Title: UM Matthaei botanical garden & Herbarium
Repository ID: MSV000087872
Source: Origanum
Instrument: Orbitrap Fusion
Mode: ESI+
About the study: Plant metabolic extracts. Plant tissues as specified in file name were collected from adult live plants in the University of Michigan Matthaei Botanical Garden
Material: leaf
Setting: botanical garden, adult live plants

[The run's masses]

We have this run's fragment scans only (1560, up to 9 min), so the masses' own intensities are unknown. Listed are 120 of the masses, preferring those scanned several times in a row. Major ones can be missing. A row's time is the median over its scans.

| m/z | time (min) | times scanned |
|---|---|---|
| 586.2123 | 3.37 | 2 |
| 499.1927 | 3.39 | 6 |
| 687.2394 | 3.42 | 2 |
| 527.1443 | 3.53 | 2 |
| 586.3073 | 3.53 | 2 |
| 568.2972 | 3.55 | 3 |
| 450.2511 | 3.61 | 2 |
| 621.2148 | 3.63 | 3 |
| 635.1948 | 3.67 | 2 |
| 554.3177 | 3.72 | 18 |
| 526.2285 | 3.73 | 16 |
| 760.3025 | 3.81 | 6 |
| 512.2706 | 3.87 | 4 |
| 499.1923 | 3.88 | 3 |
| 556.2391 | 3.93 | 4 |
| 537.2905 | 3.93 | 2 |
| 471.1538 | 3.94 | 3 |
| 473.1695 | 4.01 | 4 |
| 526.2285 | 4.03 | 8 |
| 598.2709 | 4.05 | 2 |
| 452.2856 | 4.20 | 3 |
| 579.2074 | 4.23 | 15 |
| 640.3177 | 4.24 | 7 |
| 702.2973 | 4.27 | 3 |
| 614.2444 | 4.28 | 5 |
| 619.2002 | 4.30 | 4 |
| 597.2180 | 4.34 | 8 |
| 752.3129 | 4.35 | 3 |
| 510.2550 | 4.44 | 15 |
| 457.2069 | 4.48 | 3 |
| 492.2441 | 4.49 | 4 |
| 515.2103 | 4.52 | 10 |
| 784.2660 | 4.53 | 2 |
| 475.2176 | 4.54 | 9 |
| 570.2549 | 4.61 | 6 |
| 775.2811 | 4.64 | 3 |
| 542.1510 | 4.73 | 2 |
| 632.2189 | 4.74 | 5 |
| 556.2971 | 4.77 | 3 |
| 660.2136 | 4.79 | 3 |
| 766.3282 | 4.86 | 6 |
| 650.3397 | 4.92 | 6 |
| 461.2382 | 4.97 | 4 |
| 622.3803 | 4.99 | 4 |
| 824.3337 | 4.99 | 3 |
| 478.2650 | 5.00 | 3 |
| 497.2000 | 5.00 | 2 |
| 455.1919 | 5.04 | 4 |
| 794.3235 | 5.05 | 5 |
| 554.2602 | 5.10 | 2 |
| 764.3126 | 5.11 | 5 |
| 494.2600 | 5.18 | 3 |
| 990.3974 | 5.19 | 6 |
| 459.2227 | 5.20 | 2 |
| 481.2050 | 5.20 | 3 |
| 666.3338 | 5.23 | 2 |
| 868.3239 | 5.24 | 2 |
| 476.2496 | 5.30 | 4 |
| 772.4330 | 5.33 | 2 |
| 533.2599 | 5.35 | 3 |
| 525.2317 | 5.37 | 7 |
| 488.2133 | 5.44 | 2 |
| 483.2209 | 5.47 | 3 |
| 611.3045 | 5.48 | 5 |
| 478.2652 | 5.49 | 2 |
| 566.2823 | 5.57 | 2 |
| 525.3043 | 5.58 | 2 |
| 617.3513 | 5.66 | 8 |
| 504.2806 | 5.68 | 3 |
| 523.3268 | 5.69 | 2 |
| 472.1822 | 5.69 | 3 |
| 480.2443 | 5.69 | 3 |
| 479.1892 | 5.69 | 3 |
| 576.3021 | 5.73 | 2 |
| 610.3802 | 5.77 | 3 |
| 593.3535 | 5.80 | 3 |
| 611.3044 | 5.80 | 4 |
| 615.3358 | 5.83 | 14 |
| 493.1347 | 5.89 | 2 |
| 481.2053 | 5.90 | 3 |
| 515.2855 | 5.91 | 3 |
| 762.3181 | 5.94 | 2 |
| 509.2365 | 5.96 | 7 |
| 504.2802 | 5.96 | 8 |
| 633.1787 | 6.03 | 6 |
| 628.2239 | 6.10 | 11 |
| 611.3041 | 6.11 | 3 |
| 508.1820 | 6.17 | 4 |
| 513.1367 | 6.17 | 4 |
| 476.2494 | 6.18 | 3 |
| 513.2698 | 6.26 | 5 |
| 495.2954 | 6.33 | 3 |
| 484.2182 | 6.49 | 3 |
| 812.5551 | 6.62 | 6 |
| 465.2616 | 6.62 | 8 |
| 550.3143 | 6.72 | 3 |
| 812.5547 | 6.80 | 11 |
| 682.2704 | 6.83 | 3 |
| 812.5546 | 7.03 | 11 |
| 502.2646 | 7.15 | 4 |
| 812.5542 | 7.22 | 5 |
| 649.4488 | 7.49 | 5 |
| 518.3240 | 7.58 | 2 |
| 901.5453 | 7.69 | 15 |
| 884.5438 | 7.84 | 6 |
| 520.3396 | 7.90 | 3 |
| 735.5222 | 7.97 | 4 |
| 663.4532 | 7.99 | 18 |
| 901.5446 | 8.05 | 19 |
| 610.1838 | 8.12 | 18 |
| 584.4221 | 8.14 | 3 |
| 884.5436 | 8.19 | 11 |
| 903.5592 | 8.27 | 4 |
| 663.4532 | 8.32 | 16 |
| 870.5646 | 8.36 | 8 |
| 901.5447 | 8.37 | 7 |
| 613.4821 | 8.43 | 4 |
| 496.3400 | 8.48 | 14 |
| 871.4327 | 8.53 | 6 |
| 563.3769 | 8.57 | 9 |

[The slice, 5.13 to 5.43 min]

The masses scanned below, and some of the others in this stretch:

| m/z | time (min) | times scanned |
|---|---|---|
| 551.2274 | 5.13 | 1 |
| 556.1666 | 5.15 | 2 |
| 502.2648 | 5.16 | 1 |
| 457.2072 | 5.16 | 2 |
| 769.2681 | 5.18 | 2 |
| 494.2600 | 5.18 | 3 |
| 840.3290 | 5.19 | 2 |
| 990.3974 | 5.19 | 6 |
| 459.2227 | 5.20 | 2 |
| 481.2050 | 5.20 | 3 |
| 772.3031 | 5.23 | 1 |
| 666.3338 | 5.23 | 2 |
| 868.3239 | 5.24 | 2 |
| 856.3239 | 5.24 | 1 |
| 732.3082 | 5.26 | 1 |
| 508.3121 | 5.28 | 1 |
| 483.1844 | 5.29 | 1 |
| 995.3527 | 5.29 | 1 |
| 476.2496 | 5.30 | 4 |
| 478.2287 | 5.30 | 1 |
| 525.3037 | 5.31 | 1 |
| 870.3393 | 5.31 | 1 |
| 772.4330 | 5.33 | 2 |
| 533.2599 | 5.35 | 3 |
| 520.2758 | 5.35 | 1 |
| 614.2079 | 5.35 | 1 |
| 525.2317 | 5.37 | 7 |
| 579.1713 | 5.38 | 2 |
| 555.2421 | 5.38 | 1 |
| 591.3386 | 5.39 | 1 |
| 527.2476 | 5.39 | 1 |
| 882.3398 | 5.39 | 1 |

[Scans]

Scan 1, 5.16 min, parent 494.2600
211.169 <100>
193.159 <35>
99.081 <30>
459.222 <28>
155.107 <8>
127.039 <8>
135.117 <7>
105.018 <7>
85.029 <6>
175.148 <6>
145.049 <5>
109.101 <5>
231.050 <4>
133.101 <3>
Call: Ion C22H40NO11+, likely [M+NH4]+ of C22H36O11; structure open. (p = 0.92).
Peak assignments: 85.029 C4H5O2+; 99.081 C6H11O+; 105.018 C3H5O4+; 109.101 C8H13+; 135.117 C10H15+; 145.049 C6H9O4+; 155.107 C9H15O2+; 175.148 C13H19+; 193.159 C13H21O+; 211.169 C13H23O2+; 231.050 C9H11O7+; 459.222 C22H35O10+ (H2O + NH3 lost)

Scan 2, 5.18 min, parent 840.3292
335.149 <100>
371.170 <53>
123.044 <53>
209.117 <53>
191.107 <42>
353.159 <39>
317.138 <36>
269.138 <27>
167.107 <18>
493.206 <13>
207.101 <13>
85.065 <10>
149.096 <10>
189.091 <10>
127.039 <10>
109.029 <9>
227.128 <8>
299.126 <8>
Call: Ion C39H54NO19+, likely [M+NH4]+ of C39H50O19; structure open. (p = 0.95).
Peak assignments: 85.065 C5H9O+; 109.029 C6H5O2+; 123.044 C7H7O2+; 149.096 C10H13O+; 167.107 C10H15O2+; 189.091 C12H13O2+; 191.107 C12H15O2+; 207.101 C12H15O3+; 209.117 C12H17O3+; 227.128 C12H19O4+; 269.138 C14H21O5+; 317.138 C18H21O5+; 335.149 C18H23O6+; 353.159 C18H25O7+; 371.170 C18H27O8+; 493.206 C25H33O10+

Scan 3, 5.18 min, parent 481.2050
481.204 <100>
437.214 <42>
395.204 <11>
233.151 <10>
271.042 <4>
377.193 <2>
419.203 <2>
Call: Ion C22H34NaO10+, likely [M+Na]+ of C22H34O10; structure open. (p = 0.97).
Possible structures for C22H34O10 [M+Na]+ (probability): 0.35 CC1=CC(=O)CC(C)(C)C1CCC(C)OC1OC(COC(=O)CC(=O)O)C(O)C(O)C1O; 0.65 something else
Peak assignments: 233.151 C13H22NaO2+; 271.042 C9H12NaO8+; 377.193 C19H30NaO6+ (C3H4O4 lost); 395.204 C19H32NaO7+ (C3H2O3 lost); 419.203 C21H32NaO7+ (CH2O3 lost); 437.214 C21H34NaO8+ (CO2 lost); 481.204 C22H34NaO10+ (precursor)

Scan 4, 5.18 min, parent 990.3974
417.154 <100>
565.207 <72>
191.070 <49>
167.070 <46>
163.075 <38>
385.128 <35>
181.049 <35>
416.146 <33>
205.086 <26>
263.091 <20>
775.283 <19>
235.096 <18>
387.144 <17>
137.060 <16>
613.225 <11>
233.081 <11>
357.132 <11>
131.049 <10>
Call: Ion C48H64NO21+, likely [M+NH4]+ of C48H60O21; structure open. (p = 0.95). Likely class: Lignan glycosides.
Peak assignments: 131.049 C9H7O+; 137.060 C8H9O2+; 163.075 C10H11O2+; 167.070 C9H11O3+; 181.049 C9H9O4+; 191.070 C11H11O3+; 205.086 C12H13O3+; 233.081 C13H13O4+; 235.096 C13H15O4+; 263.091 C14H15O5+; 357.132 C20H21O6+; 385.128 C21H21O7+; 387.144 C21H23O7+; 416.146 C22H24O8+•; 417.154 C22H25O8+; 565.207 C31H33O10+; 613.225 C24H39NO17+•; 775.283 C38H47O17+

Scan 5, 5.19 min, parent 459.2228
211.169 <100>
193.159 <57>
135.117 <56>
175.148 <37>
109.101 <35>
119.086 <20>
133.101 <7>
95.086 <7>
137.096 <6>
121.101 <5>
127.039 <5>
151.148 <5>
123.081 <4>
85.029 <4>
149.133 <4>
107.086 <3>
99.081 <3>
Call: Appears at about the same time as scan 1, and together they fit one molecule, C22H36O11, as [M+NH4]+ there and [M+H-H2O]+ here. Without that clue: [M+H]+ of C22H34O10; a weak lead is CC1=CC(=O)CC(C)(C)C1CCC(C)OC1OC(COC(=O)CC(=O)O)C(O)C(O)C1O or something close to it. (p = 0.70).
Peak assignments: 95.086 C7H11+; 109.101 C8H13+; 119.086 C9H11+; 121.101 C9H13+; 123.081 C8H11O+; 133.101 C10H13+; 135.117 C10H15+; 137.096 C9H13O+; 151.148 C11H19+; 175.148 C13H19+; 193.159 C13H21O+; 211.169 C13H23O2+

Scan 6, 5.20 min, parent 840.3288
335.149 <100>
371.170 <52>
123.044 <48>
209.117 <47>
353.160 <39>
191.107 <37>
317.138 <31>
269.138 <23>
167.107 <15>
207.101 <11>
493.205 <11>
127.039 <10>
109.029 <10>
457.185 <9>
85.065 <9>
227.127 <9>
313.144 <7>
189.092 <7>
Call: Ion C39H54NO19+, likely [M+NH4]+ of C39H50O19; structure open. (p = 0.95).
Peak assignments: 85.065 C5H9O+; 109.029 C6H5O2+; 123.044 C7H7O2+; 167.107 C10H15O2+; 189.092 C12H13O2+; 191.107 C12H15O2+; 207.101 C12H15O3+; 209.117 C12H17O3+; 227.127 C12H19O4+; 269.138 C14H21O5+; 313.144 C19H21O4+; 317.138 C18H21O5+; 335.149 C18H23O6+; 353.160 C18H25O7+; 371.170 C18H27O8+; 457.185 C25H29O8+; 493.205 C25H33O10+

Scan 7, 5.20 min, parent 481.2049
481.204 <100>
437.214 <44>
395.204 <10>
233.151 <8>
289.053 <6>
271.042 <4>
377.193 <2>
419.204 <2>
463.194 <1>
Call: Comes out with scan 5, and the two masses fit one molecule, C22H34O10, as [M+H]+ there and [M+Na]+ here. That would make the ion C22H34NaO10+.
Possible structures for C22H34O10 [M+Na]+ (probability): 0.35 CC1=CC(=O)CC(C)(C)C1CCC(C)OC1OC(COC(=O)CC(=O)O)C(O)C(O)C1O; 0.65 something else
Peak assignments: 233.151 C13H22NaO2+; 271.042 C9H12NaO8+; 289.053 C9H14NaO9+ (C13H20O lost); 377.193 C19H30NaO6+ (C3H4O4 lost); 395.204 C19H32NaO7+ (C3H2O3 lost); 419.204 C21H32NaO7+ (CH2O3 lost); 437.214 C21H34NaO8+ (CO2 lost); 481.204 C22H34NaO10+ (precursor)

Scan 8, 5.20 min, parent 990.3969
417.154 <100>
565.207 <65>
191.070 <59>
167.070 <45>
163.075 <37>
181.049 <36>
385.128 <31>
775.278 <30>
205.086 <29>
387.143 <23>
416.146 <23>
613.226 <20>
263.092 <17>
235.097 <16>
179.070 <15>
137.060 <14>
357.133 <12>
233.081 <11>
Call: Ion C48H64NO21+, likely [M+NH4]+ of C48H60O21; structure open. (p = 0.94).
Peak assignments: 137.060 C8H9O2+; 163.075 C10H11O2+; 167.070 C9H11O3+; 179.070 C10H11O3+; 181.049 C9H9O4+; 191.070 C11H11O3+; 205.086 C12H13O3+; 233.081 C13H13O4+; 235.097 C13H15O4+; 263.092 C14H15O5+; 357.133 C20H21O6+; 385.128 C21H21O7+; 387.143 C21H23O7+; 416.146 C22H24O8+•; 417.154 C22H25O8+; 565.207 C31H33O10+; 613.226 C32H37O12+; 775.278 C38H47O17+

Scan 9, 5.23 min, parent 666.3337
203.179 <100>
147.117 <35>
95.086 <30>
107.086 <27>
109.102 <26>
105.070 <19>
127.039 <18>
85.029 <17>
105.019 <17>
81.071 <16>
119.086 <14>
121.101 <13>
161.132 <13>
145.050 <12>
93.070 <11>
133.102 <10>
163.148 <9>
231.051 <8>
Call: Ion C30H52NO15+, likely [M+NH4]+ of C30H48O15; structure open. (p = 0.99).
Peak assignments: 81.071 C6H9+; 85.029 C4H5O2+; 93.070 C7H9+; 95.086 C7H11+; 105.019 C3H5O4+; 105.070 C8H9+; 107.086 C8H11+; 109.102 C8H13+; 119.086 C9H11+; 121.101 C9H13+; 133.102 C10H13+; 145.050 C6H9O4+; 147.117 C11H15+; 161.132 C12H17+; 163.148 C12H19+; 203.179 C15H23+; 231.051 C9H11O7+

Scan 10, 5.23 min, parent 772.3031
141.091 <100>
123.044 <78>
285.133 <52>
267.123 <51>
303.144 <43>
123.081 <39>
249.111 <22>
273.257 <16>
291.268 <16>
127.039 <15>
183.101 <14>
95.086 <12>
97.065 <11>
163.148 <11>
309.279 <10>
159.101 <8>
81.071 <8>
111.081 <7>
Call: Ion C35H50NO18+, likely [M+NH4]+ of C35H46O18; structure open. (p = 0.84). Likely class: Tannins.
Peak assignments: 81.071 C6H9+; 95.086 C7H11+; 97.065 C6H9O+; 111.081 C7H11O+; 123.044 C7H7O2+; 123.081 C8H11O+; 141.091 C8H13O2+; 159.101 C8H15O3+; 163.148 C12H19+; 183.101 C10H15O3+; 249.111 C14H17O4+; 267.123 C14H19O5+; 273.257 C20H33+; 285.133 C14H21O6+; 291.268 C20H35O+; 303.144 C14H23O7+; 309.279 C20H37O2+

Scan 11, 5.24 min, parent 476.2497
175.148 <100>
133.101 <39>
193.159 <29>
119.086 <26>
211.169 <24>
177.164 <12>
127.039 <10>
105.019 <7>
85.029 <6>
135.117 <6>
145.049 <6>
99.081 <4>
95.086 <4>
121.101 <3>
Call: Ion C22H38NO10+, likely [M+NH4]+ of C22H34O10; structure open. (p = 0.93).
Possible structures for C22H34O10 [M+NH4]+ (probability): 0.38 CC1=CC(=O)CC(C)(C)C1CCC(C)OC1OC(COC(=O)CC(=O)O)C(O)C(O)C1O; 0.04 CC(=O)CCC1=C(C)CC(OC2OC(COC(=O)CC(=O)O)C(O)C(O)C2O)CC1(C)C (in silico); 0.58 something else
Peak assignments: 85.029 C4H5O2+; 95.086 C7H11+; 99.081 C6H11O+; 105.019 C3H5O4+; 119.086 C9H11+; 133.101 C10H13+; 135.117 C10H15+; 145.049 C6H9O4+; 175.148 C13H19+; 177.164 C13H21+; 193.159 C13H21O+; 211.169 C13H23O2+

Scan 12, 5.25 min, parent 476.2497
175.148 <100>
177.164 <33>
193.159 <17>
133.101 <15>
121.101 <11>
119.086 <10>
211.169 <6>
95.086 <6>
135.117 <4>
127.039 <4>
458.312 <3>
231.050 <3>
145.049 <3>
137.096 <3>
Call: Ion C22H38NO10+, likely [M+NH4]+ of C22H34O10; structure open. (p = 0.92).
Possible structures for C22H34O10 [M+NH4]+ (probability): 0.26 CC1=CC(=O)CC(C)(C)C1CCC(C)OC1OC(COC(=O)CC(=O)O)C(O)C(O)C1O; 0.74 something else
Peak assignments: 95.086 C7H11+; 119.086 C9H11+; 121.101 C9H13+; 133.101 C10H13+; 135.117 C10H15+; 175.148 C13H19+; 177.164 C13H21+; 193.159 C13H21O+; 211.169 C13H23O2+

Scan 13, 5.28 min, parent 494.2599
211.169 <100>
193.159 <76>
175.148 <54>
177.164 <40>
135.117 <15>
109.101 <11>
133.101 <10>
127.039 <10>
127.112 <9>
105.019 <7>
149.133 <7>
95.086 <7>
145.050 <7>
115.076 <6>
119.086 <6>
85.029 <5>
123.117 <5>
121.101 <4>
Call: Ion C22H40NO11+, likely [M+NH4]+ of C22H36O11; structure open. (p = 0.94).
Peak assignments: 85.029 C4H5O2+; 95.086 C7H11+; 105.019 C3H5O4+; 109.101 C8H13+; 115.076 C6H11O2+; 119.086 C9H11+; 121.101 C9H13+; 123.117 C9H15+; 127.112 C8H15O+; 133.101 C10H13+; 135.117 C10H15+; 145.050 C6H9O4+; 149.133 C11H17+; 175.148 C13H19+; 177.164 C13H21+; 193.159 C13H21O+; 211.169 C13H23O2+

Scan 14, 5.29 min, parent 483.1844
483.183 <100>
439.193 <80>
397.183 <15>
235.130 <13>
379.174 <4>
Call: Ion C21H32NaO11+, likely [M+Na]+ of C21H32O11; structure open. (p = 0.84).
Peak assignments: 235.130 C12H20NaO3+; 397.183 C18H30NaO8+ (C3H2O3 lost); 439.193 C20H32NaO9+ (CO2 lost); 483.183 C21H32NaO11+ (precursor)

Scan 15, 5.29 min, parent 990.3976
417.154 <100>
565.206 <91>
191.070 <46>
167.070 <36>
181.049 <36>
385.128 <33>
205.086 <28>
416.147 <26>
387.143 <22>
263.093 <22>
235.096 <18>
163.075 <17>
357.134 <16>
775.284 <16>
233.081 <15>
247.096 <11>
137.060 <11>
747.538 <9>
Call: Ion C48H64NO21+, likely [M+NH4]+ of C48H60O21; structure open. (p = 0.94).
Peak assignments: 137.060 C8H9O2+; 163.075 C10H11O2+; 167.070 C9H11O3+; 181.049 C9H9O4+; 191.070 C11H11O3+; 205.086 C12H13O3+; 233.081 C13H13O4+; 235.096 C13H15O4+; 247.096 C14H15O4+; 263.093 C14H15O5+; 357.134 C20H21O6+; 385.128 C21H21O7+; 387.143 C21H23O7+; 416.147 C22H24O8+•; 417.154 C22H25O8+; 565.206 C31H33O10+; 775.284 C38H47O17+

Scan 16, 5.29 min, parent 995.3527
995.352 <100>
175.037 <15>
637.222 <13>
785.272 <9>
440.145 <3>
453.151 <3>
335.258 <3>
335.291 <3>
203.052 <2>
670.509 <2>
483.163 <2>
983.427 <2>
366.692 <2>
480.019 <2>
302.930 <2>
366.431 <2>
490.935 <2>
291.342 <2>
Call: Ion C48H60NaO21+, likely [M+Na]+ of C48H60O21; structure open. (p = 0.87). Likely class: Lignan glycosides.
Peak assignments: 175.037 C8H8NaO3+; 203.052 C6H12NaO6+; 335.258 C21H35O3+; 335.291 C20H40NaO2+; 637.222 C23H41O20+; 995.352 C48H60NaO21+ (precursor)

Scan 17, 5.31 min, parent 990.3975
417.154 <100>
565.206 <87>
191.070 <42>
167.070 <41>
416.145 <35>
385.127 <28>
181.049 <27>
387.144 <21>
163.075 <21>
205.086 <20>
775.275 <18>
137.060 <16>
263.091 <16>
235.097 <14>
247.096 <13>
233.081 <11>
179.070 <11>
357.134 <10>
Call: The ion is C48H64NO21+. (p = 0.95).
Peak assignments: 137.060 C8H9O2+; 163.075 C10H11O2+; 167.070 C9H11O3+; 179.070 C10H11O3+; 181.049 C9H9O4+; 191.070 C11H11O3+; 205.086 C12H13O3+; 233.081 C13H13O4+; 235.097 C13H15O4+; 247.096 C14H15O4+; 263.091 C14H15O5+; 357.134 C20H21O6+; 385.127 C21H21O7+; 387.144 C21H23O7+; 416.145 C32H18N+; 417.154 C22H25O8+; 565.206 C31H33O10+

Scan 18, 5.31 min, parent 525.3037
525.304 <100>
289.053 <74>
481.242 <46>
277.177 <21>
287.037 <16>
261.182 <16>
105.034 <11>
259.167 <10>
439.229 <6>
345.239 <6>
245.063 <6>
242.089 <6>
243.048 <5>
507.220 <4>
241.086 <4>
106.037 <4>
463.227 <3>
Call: Ion C26H46NaO9+, likely [M+Na]+ of C26H46O9; structure open. (p = 0.76).
Peak assignments: 105.034 C7H5O+; 241.086 C15H13O3+; 243.048 C8H12NaO7+; 245.063 C8H14NaO7+; 259.167 C15H24NaO2+; 261.182 C15H26NaO2+; 277.177 C15H26NaO3+; 287.037 C9H12NaO9+; 289.053 C9H14NaO9+; 345.239 C20H34NaO3+ (C6H12O6 lost); 439.229 C21H36NaO8+ (C5H10O lost); 481.242 C23H38NaO9+ (C3H8 lost); 525.304 C26H46NaO9+ (precursor)

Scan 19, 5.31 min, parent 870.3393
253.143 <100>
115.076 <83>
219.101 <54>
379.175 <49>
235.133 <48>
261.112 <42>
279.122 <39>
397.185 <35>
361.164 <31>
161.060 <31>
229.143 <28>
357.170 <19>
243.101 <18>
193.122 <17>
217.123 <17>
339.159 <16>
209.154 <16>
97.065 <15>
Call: Small ions: 115.076 C6H11O2+, 97.065 C6H9O+.

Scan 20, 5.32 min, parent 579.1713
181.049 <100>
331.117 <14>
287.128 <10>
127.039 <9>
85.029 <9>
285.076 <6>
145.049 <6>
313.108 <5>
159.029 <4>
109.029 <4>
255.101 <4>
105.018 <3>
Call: Ion C27H31O14+, likely [M+H]+ of C27H30O14; structure open. (p = 0.93).
Peak assignments: 85.029 C4H5O2+; 145.049 C6H9O4+; 159.029 C6H7O5+; 181.049 C9H9O4+; 285.076 C16H13O5+; 287.128 C17H19O4+; 313.108 C18H17O5+; 331.117 C18H19O6+

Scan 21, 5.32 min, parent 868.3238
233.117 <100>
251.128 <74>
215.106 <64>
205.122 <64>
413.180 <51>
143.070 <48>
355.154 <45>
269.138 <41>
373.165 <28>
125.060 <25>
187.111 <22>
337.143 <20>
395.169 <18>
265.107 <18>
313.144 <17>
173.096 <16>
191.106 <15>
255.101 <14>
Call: The ion is C40H54NO20+. This scan alone may not settle the call. (p = 0.92).
Peak assignments: 125.060 C7H9O2+; 143.070 C7H11O3+; 173.096 C12H13O+; 187.111 C13H15O+; 191.106 C12H15O2+; 205.122 C13H17O2+; 215.106 C14H15O2+; 233.117 C14H17O3+; 251.128 C14H19O4+; 255.101 C16H15O3+; 265.107 C14H17O5+; 269.138 C14H21O5+; 313.144 C19H21O4+; 337.143 C21H21O4+; 355.154 C21H23O5+; 373.165 C21H25O6+; 395.169 C20H27O8+; 413.180 C20H29O9+

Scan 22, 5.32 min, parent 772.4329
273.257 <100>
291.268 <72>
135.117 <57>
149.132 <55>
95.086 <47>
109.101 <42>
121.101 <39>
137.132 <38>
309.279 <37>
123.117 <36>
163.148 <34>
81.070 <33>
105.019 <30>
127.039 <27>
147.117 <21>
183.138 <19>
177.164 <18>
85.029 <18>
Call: Small ions: 163.148 C12H19+, 149.132 C11H17+, 147.117 C11H15+, 137.132 C10H17+, 135.117 C10H15+, 123.117 C9H15+, 121.101 C9H13+, 109.101 C8H13+, 105.019 C3H5O4+, 95.086 C7H11+, 85.029 C4H5O2+, 81.070 C6H9+.

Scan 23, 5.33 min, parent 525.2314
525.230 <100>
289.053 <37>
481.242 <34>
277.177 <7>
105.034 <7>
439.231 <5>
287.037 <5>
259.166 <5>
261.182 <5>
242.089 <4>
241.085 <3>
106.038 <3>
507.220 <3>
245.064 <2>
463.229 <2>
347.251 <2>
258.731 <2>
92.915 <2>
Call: Ion C24H38NaO11+, likely [M+Na]+ of C24H38O11; structure open. (p = 0.90).
Peak assignments: 105.034 C7H5O+; 241.085 C15H13O3+; 245.064 C8H14NaO7+; 259.166 C15H24NaO2+; 261.182 C15H26NaO2+; 277.177 C15H26NaO3+; 287.037 C9H12NaO9+; 289.053 C9H14NaO9+; 439.231 C21H36NaO8+ (C3H2O3 lost); 463.229 C23H36NaO8+ (CH2O3 lost); 481.242 C23H38NaO9+ (CO2 lost); 507.220 C24H36NaO10+ (H2O lost); 525.230 C24H38NaO11+ (precursor)

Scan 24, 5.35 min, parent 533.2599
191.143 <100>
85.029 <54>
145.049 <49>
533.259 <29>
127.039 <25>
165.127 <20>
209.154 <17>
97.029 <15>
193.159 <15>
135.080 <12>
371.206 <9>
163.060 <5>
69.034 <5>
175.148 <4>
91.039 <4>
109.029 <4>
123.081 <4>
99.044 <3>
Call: The ion is C25H41O12+. (p = 0.98).
Peak assignments: 69.034 C4H5O+; 85.029 C4H5O2+; 91.039 C3H7O3+; 97.029 C5H5O2+; 135.080 C9H11O+; 145.049 C6H9O4+; 163.060 C6H11O5+; 165.127 C11H17O+; 175.148 C13H19+; 191.143 C13H19O+; 193.159 C13H21O+; 209.154 C13H21O2+; 371.206 C19H31O7+ (C6H10O5 lost); 533.259 C25H41O12+ (precursor)

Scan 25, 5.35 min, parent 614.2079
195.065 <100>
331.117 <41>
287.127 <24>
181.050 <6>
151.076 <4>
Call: Tentative composition C27H36NO15+. (p = 0.78).
Peak assignments: 151.076 C9H11O2+; 181.050 C9H9O4+; 195.065 C10H11O4+; 287.127 C17H19O4+; 331.117 C18H19O6+

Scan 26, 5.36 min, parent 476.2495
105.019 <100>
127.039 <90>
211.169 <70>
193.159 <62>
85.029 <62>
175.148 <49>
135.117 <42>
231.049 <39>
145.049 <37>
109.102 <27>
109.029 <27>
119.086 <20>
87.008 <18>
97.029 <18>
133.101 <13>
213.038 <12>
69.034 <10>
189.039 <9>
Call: Ion C22H38NO10+, likely [M+NH4]+ of C22H34O10; structure open. (p = 0.99).
Possible structures for C22H34O10 [M+NH4]+ (probability): 0.19 CC1=CC(=O)CC(C)(C)C1CCC(C)OC1OC(COC(=O)CC(=O)O)C(O)C(O)C1O; 0.81 something else
Peak assignments: 69.034 C4H5O+; 85.029 C4H5O2+; 87.008 C3H3O3+; 97.029 C5H5O2+; 105.019 C3H5O4+; 109.029 C6H5O2+; 109.102 C8H13+; 119.086 C9H11+; 133.101 C10H13+; 135.117 C10H15+; 145.049 C6H9O4+; 175.148 C13H19+; 189.039 C7H9O6+; 193.159 C13H21O+; 211.169 C13H23O2+; 231.049 C9H11O7+

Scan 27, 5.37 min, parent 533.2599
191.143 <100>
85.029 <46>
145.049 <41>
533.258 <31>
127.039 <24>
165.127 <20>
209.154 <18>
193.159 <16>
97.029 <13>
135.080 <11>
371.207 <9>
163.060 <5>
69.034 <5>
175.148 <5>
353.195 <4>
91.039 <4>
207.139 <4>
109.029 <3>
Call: The ion is C25H41O12+. (p = 0.98).
Peak assignments: 69.034 C4H5O+; 85.029 C4H5O2+; 97.029 C5H5O2+; 135.080 C9H11O+; 145.049 C6H9O4+; 163.060 C6H11O5+; 165.127 C11H17O+; 175.148 C13H19+; 191.143 C13H19O+; 193.159 C13H21O+; 209.154 C13H21O2+; 371.207 C19H31O7+ (C6H10O5 lost); 533.258 C25H41O12+ (precursor)

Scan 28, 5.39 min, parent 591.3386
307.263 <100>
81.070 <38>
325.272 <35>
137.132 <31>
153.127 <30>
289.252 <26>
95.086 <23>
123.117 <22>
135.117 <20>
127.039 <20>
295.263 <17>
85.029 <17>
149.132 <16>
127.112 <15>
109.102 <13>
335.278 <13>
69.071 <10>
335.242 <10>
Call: Small ions: 149.132 C11H17+, 137.132 C10H17+, 135.117 C10H15+, 127.112 C8H15O+, 123.117 C9H15+, 109.102 C8H13+, 95.086 C7H11+, 85.029 C4H5O2+, 81.070 C6H9+, 69.071 C5H9+.

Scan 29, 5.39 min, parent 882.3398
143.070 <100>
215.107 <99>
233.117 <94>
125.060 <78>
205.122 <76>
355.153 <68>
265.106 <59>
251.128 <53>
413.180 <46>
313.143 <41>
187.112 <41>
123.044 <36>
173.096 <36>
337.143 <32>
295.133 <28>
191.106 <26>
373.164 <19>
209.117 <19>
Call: Tentative composition C41H56NO20+. Another ion of the same compound would help confirm this. (p = 0.54).
Peak assignments: 123.044 C7H7O2+; 125.060 C7H9O2+; 143.070 C7H11O3+; 173.096 C12H13O+; 187.112 C13H15O+; 191.106 C12H15O2+; 205.122 C13H17O2+; 209.117 C12H17O3+; 215.107 C14H15O2+; 233.117 C14H17O3+; 251.128 C14H19O4+; 265.106 C14H17O5+; 295.133 C19H19O3+; 313.143 C19H21O4+; 337.143 C21H21O4+; 355.153 C21H23O5+; 373.164 C21H25O6+; 413.180 C20H29O9+

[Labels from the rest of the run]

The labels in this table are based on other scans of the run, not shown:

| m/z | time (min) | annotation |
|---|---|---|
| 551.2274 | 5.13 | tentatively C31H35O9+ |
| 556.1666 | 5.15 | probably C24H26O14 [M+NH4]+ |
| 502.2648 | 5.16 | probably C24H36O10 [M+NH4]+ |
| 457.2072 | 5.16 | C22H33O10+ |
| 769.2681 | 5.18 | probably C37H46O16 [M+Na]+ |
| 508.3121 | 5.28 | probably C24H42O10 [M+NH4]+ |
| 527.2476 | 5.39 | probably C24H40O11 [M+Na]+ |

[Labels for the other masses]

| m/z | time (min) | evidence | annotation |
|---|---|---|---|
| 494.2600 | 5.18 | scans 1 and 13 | probably C22H36O11 [M+NH4]+ |
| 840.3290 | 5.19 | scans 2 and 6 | probably C39H50O19 [M+NH4]+ |
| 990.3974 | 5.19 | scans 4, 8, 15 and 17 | probably C48H60O21 [M+NH4]+ |
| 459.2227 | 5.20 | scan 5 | tentatively CC1=CC(=O)CC(C)(C)C1CCC(C)OC1OC(COC(=O)CC(=O)O)C(O)C(O)C1O or an isomer, C22H34O10 [M+H]+ |
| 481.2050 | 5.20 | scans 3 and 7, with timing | probably [M+Na]+ of the molecule that gives 459.2227 (C22H34O10) |
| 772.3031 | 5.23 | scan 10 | probably C35H46O18 [M+NH4]+ |
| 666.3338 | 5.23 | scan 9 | probably C30H48O15 [M+NH4]+ |
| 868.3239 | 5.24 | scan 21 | probably C40H54NO20+ |
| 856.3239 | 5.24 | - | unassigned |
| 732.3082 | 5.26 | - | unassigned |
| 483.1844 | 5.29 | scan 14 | probably C21H32O11 [M+Na]+ |
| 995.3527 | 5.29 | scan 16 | probably C48H60O21 [M+Na]+ |
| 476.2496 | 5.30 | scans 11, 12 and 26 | probably C22H34O10 [M+NH4]+ |
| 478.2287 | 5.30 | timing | probably [M+NH4]+ of the molecule that gives 483.1844 (C21H32O11) |
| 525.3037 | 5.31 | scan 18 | probably C26H46O9 [M+Na]+ |
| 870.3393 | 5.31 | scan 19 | unassigned |
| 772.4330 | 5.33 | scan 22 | unassigned |
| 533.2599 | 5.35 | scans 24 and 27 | C25H41O12+ |
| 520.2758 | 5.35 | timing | probably [M+NH4]+ of the molecule that gives 525.2317 (C24H38O11) |
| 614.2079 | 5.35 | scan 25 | tentatively C27H36NO15+ |
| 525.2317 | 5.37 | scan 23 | probably C24H38O11 [M+Na]+ |
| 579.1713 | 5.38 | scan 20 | probably C27H30O14 [M+H]+ |
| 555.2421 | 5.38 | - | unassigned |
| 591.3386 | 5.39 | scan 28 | unassigned |
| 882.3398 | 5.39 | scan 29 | tentatively C41H56NO20+ |

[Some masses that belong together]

- At 5.20 min, 2 masses probably come from one molecule, tentatively CC1=CC(=O)CC(C)(C)C1CCC(C)OC1OC(COC(=O)CC(=O)O)C(O)C(O)C1O or an isomer (C22H34O10): 459.2227 [M+H]+ and 481.2050 [M+Na]+.
- At 5.29 min, 2 masses probably come from one molecule, C21H32O11: 483.1844 [M+Na]+ and 478.2287 [M+NH4]+.
- At 5.37 min, 2 masses probably come from one molecule, C24H38O11: 525.2317 [M+Na]+ and 520.2758 [M+NH4]+.